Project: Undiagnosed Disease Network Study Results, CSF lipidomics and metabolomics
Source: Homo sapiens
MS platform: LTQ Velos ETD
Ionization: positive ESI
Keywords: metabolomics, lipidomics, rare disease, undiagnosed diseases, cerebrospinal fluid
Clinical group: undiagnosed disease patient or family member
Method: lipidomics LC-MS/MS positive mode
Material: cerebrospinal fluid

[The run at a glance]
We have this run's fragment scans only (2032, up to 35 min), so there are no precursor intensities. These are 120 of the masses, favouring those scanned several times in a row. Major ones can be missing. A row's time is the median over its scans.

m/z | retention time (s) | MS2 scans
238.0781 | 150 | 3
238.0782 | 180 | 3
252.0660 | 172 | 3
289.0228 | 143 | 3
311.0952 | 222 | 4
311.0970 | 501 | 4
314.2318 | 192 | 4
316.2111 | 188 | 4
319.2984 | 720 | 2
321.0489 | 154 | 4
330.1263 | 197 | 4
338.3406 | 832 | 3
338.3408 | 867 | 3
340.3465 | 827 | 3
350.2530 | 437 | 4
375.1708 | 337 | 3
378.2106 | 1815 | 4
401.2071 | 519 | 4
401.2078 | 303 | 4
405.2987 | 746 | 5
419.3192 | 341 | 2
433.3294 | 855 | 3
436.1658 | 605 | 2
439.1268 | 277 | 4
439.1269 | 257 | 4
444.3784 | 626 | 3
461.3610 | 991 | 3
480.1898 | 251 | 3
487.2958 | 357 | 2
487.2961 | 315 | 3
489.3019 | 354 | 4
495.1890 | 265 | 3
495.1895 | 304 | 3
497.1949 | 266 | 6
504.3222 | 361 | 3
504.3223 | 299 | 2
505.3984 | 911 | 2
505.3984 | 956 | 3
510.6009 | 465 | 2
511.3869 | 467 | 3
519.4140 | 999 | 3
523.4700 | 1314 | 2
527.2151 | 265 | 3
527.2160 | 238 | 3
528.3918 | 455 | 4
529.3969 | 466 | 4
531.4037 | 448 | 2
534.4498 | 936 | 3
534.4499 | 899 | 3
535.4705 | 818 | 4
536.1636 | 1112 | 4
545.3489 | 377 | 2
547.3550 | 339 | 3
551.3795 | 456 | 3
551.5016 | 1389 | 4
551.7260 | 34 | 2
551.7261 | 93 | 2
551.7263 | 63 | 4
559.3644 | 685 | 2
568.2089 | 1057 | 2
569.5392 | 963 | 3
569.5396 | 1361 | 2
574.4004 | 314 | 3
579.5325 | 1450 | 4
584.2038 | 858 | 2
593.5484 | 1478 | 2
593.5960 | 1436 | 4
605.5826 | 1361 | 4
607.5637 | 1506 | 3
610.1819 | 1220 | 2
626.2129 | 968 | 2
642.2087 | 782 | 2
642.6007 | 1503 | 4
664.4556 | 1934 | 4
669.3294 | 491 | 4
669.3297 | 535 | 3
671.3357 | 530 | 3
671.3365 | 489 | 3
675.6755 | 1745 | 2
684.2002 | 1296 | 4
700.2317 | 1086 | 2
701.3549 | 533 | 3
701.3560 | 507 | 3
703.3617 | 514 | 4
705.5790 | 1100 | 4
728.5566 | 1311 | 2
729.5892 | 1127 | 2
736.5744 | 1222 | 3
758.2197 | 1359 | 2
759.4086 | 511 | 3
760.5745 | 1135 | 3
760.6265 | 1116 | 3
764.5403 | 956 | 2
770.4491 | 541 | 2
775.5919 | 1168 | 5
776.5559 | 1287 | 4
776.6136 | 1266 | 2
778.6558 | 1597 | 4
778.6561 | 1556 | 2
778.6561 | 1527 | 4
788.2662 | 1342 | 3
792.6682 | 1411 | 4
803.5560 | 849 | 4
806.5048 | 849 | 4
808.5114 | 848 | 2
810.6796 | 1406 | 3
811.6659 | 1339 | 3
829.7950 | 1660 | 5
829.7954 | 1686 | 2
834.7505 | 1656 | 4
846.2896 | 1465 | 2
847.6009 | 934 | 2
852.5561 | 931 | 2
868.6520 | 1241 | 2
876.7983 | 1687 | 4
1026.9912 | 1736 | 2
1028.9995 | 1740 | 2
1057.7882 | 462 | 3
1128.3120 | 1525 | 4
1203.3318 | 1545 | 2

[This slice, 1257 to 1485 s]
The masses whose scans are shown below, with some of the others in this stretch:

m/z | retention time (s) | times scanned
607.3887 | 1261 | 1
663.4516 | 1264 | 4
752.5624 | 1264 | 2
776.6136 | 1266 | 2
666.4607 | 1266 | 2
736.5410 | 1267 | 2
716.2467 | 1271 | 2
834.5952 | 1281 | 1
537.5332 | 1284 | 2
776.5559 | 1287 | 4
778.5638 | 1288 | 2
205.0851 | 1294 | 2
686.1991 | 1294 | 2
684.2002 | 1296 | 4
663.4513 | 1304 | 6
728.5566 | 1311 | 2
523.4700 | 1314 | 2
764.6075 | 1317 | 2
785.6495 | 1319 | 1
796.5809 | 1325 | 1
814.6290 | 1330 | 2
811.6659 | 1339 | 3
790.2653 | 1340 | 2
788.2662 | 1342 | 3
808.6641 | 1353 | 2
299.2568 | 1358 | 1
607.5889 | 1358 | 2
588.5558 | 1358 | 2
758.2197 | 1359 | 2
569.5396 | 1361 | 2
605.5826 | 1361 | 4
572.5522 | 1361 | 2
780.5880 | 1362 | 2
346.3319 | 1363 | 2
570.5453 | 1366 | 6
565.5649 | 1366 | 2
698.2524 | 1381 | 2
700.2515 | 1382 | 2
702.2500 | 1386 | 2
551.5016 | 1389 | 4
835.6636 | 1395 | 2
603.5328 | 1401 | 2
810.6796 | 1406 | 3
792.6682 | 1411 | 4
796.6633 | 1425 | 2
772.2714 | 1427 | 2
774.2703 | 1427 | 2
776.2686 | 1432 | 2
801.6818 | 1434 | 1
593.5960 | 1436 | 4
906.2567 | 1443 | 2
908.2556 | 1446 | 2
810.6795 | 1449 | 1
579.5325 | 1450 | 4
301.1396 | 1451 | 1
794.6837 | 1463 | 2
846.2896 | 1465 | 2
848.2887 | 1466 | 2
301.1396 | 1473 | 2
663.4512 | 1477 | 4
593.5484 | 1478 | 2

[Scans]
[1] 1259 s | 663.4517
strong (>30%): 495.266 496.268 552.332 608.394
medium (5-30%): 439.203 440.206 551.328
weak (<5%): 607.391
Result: Tentatively Tris(2,4-di-tert-butylphenyl)phosphate, CC(C)(C)c1ccc(OP(=O)(Oc2ccc(C(C)(C)C)cc2C(C)(C)C)Oc2ccc(C(C)(C)C)cc2C(C)(C)C)c(C(C)(C)C)c1 (C42H63O4P, [M+H]+).

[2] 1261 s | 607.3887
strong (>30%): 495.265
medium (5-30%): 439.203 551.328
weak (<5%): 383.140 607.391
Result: Likely formula C38H55O4P ([M+H]+, ion C38H56O4P+).
Candidates for C38H55O4P [M+H]+, with the chance of each:
  CC(C)(C)c1ccc(OP(=O)(Oc2ccc(C(C)(C)C)cc2C(C)(C)C)Oc2ccc(C(C)(C)C)cc2C(C)(C)C)cc1 (in silico) (16%)
  (2-tert-butylphenyl) bis(2,4-ditert-butylphenyl) phosphate, CC(C)(C)c1ccc(OP(=O)(Oc2ccccc2C(C)(C)C)Oc2ccc(C(C)(C)C)cc2C(C)(C)C)c(C(C)(C)C)c1 (4%)
  something else (80%)
Peaks:
  439.203 C26H32O4P+
  495.265 C30H40O4P+
  551.328 C34H48O4P+ loss of C4H8
  607.391 C38H56O4P+ precursor

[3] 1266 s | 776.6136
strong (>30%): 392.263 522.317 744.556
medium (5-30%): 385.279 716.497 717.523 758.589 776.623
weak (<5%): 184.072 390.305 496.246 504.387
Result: Tentatively the lipid PC 35:0 (C43H86NO8P, [M+H]+).

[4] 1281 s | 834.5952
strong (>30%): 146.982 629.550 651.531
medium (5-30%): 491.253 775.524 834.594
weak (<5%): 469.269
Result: Ion formula probably C46H86NNaO8P+.
Peaks:
  146.982 C2H5NaO4P+
  491.253 C25H41NaO6P+
  629.550 C41H73O4+
  775.524 C43H77NaO8P+ loss of C3H9N
  834.594 C46H86NNaO8P+ precursor

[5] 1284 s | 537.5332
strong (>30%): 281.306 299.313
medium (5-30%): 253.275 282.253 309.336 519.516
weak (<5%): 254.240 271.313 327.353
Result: Tentatively N-[2-(hexadecanoylamino)ethyl]hexadecanamide, CCCCCCCCCCCCCCCC(=O)NCCNC(=O)CCCCCCCCCCCCCCC or a related isomer (C34H68N2O2, [M+H]+). A better scan would help confirm this.

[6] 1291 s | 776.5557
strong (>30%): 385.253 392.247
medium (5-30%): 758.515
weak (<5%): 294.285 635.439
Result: Ion formula C45H79NO7P+; adduct and structure open. A better scan would help confirm this.
Peaks:
  385.253 C28H33O+
  392.247 C23H37O3P+•

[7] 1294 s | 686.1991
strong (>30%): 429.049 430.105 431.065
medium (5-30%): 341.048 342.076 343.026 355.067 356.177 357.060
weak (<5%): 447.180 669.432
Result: Likely siloxane background ion. A better scan would help confirm this.

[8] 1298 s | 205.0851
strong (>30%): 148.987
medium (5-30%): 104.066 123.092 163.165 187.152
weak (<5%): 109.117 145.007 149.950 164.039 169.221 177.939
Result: Ion formula C12H13O3+; adduct and structure open. A better scan would help confirm this. Much of the strong signal is not assigned to this ion.

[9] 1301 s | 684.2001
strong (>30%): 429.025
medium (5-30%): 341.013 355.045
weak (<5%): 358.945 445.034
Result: Likely siloxane background ion. A better scan would help confirm this.

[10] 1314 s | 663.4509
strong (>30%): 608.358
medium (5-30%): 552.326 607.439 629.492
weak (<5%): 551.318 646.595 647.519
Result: Ion formula C42H64O4P+; adduct and structure open. A better scan would help confirm this. Much of the strong signal is not assigned to this ion.

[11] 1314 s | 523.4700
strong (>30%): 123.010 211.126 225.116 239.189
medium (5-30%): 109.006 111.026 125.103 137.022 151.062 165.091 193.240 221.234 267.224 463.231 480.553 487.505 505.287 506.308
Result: Ion formula C33H63O4+; adduct and structure open. A better scan would help confirm this. Much of the strong signal is not assigned to this ion.

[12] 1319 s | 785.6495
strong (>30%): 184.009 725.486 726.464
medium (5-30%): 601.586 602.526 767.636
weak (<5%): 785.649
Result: Ion formula probably C45H90N2O6P+. A better scan would help confirm this.

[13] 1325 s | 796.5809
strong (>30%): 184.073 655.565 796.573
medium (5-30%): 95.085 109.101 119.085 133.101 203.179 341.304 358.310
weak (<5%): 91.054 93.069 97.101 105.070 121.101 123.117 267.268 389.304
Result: Losses from the precursor: C2H8NO4P to 655.565. Small ions: 133.101 C10H13+, 119.085 C9H11+, 109.101 C8H13+, 95.085 C7H11+. No formula scored well. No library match.

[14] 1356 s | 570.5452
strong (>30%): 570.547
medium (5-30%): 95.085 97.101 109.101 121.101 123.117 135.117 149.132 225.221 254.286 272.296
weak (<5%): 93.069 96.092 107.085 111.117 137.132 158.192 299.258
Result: Small ions: 149.132 C11H17+, 137.132 C10H17+, 135.117 C10H15+, 123.117 C9H15+, 121.101 C9H13+, 111.117 C8H15+, 109.101 C8H13+, 107.085 C8H11+, 97.101 C7H13+, 95.085 C7H11+, 93.069 C7H9+. No formula scored well. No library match.

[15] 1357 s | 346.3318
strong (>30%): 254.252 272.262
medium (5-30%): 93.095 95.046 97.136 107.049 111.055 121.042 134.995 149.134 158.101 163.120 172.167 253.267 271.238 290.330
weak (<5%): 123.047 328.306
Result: Small ions: 111.055 C5H7N2O+, 107.049 C7H7O+. No formula scored well. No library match.

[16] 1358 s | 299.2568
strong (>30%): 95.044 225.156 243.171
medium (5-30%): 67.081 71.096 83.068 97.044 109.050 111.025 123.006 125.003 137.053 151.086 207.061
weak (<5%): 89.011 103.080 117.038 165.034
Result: Ion formula C18H35O3+; adduct and structure open. A better scan would help confirm this. Much of the strong signal is not assigned to this ion.

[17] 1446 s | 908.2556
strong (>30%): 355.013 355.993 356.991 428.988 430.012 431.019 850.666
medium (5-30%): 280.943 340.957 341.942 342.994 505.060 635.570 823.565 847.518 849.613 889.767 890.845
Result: Likely siloxane background ion. A better scan would help confirm this.

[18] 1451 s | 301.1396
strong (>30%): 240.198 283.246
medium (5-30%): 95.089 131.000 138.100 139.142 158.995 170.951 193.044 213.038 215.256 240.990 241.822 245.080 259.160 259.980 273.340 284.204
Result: Ion formula C16H22NaO4+; adduct and structure open. This ion alone may not settle the call.

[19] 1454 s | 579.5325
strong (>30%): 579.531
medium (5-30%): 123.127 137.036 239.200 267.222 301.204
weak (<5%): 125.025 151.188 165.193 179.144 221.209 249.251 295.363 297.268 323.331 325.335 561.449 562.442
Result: Ion formula C37H71O4+; adduct and structure open. A better scan would help confirm this.

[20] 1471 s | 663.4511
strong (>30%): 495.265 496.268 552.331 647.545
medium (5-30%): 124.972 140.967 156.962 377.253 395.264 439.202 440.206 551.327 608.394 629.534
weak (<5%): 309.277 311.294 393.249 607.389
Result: Tentatively Tris(2,4-di-tert-butylphenyl)phosphate, CC(C)(C)c1ccc(OP(=O)(Oc2ccc(C(C)(C)C)cc2C(C)(C)C)Oc2ccc(C(C)(C)C)cc2C(C)(C)C)c(C(C)(C)C)c1 (C42H63O4P, [M+H]+). Much of the strong signal is not assigned to this ion.

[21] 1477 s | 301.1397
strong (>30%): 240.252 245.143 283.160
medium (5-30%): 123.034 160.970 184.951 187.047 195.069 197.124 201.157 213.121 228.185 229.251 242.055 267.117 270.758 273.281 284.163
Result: Ion formula C16H22NaO4+; adduct and structure open. This ion alone may not settle the call.

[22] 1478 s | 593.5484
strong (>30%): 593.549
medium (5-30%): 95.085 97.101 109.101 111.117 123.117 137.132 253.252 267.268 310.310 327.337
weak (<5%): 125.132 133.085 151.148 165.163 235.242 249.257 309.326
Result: Ion formula probably C38H73O4+.
Peaks:
  95.085 C7H11+
  97.101 C7H13+
  109.101 C8H13+
  111.117 C8H15+
  123.117 C9H15+
  125.132 C9H17+
  137.132 C10H17+
  151.148 C11H19+
  165.163 C12H21+
  235.242 C17H31+
  249.257 C18H33+
  253.252 C17H33O+
  267.268 C18H35O+
  593.549 C38H73O4+ precursor

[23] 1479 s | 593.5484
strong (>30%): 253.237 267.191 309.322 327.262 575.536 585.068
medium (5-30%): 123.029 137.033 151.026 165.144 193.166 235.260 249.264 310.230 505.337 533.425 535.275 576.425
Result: Ion formula probably C38H73O4+.

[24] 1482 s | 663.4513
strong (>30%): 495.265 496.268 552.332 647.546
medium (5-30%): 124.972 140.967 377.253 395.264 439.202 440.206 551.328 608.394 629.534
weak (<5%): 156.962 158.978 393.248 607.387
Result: Tentatively Tris(2,4-di-tert-butylphenyl)phosphate, CC(C)(C)c1ccc(OP(=O)(Oc2ccc(C(C)(C)C)cc2C(C)(C)C)Oc2ccc(C(C)(C)C)cc2C(C)(C)C)c(C(C)(C)C)c1 (C42H63O4P, [M+H]+). Much of the strong signal is not assigned to this ion.

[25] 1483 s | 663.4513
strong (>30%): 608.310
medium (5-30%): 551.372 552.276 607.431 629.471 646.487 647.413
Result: Ion formula C42H64O4P+; adduct and structure open. A better scan would help confirm this. Much of the strong signal is not assigned to this ion.

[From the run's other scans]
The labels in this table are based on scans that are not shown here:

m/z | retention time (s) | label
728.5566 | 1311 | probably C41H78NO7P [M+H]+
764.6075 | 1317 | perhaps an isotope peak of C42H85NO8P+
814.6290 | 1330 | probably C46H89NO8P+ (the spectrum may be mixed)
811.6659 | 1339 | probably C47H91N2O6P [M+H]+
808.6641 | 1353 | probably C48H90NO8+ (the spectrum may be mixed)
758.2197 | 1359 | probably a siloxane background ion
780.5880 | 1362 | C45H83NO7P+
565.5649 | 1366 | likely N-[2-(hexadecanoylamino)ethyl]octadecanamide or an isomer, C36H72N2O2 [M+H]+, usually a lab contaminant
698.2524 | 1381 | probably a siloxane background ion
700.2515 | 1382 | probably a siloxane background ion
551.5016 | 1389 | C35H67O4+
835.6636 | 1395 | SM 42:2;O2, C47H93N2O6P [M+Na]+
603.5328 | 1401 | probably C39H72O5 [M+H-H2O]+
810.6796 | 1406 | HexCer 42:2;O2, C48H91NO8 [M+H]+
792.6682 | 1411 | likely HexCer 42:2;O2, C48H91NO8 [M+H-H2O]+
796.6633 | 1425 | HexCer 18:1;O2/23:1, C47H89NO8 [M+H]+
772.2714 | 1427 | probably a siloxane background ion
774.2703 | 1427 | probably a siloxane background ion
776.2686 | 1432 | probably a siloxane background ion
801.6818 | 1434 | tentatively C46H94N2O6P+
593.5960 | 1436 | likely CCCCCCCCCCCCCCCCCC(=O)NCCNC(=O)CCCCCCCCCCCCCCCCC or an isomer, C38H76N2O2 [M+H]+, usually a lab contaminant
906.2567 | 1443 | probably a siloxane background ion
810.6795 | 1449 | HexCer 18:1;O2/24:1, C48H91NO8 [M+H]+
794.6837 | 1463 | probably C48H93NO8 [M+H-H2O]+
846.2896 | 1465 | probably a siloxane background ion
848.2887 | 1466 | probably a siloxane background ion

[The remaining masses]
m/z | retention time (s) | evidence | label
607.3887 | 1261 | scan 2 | probably C38H55O4P [M+H]+
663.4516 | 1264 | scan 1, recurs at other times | tentatively Tris(2,4-di-tert-butylphenyl)phosphate, C42H63O4P [M+H]+, usually a lab contaminant (perhaps background, or a peak's tail)
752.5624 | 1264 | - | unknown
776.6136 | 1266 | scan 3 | tentatively PC 35:0, C43H86NO8P [M+H]+
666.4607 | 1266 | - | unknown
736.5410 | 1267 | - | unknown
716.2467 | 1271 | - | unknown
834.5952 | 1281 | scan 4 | tentatively C46H86NNaO8P+
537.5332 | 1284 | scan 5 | tentatively N-[2-(hexadecanoylamino)ethyl]hexadecanamide or an isomer, C34H68N2O2 [M+H]+, usually a lab contaminant
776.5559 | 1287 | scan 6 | probably C45H79NO7P+
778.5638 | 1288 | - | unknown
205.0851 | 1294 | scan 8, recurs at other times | probably C12H13O3+ (the spectrum may be mixed) (perhaps background, or a peak's tail)
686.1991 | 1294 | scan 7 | probably a siloxane background ion
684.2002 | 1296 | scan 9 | probably a siloxane background ion
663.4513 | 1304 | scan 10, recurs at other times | probably C42H64O4P+ (the spectrum may be mixed) (perhaps background, or a peak's tail)
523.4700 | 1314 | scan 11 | probably C33H63O4+ (the spectrum may be mixed)
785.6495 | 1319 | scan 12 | tentatively C45H90N2O6P+
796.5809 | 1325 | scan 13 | unknown
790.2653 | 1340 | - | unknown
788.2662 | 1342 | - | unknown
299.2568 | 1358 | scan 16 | probably C18H35O3+ (the spectrum may be mixed)
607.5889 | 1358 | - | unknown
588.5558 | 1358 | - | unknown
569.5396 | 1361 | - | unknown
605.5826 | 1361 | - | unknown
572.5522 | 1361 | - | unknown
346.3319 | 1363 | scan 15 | unknown
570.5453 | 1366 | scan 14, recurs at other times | unknown (perhaps background, or a peak's tail)
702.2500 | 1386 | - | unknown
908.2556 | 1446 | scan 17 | probably a siloxane background ion
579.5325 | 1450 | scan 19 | probably C37H71O4+
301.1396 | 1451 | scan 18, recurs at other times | probably C16H22NaO4+ (perhaps background, or a peak's tail)
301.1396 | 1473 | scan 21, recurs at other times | probably C16H22NaO4+ (perhaps background, or a peak's tail)
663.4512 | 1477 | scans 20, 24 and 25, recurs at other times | tentatively Tris(2,4-di-tert-butylphenyl)phosphate, C42H63O4P [M+H]+ (the spectrum may be mixed), usually a lab contaminant (perhaps background, or a peak's tail)
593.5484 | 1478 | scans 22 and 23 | tentatively C38H73O4+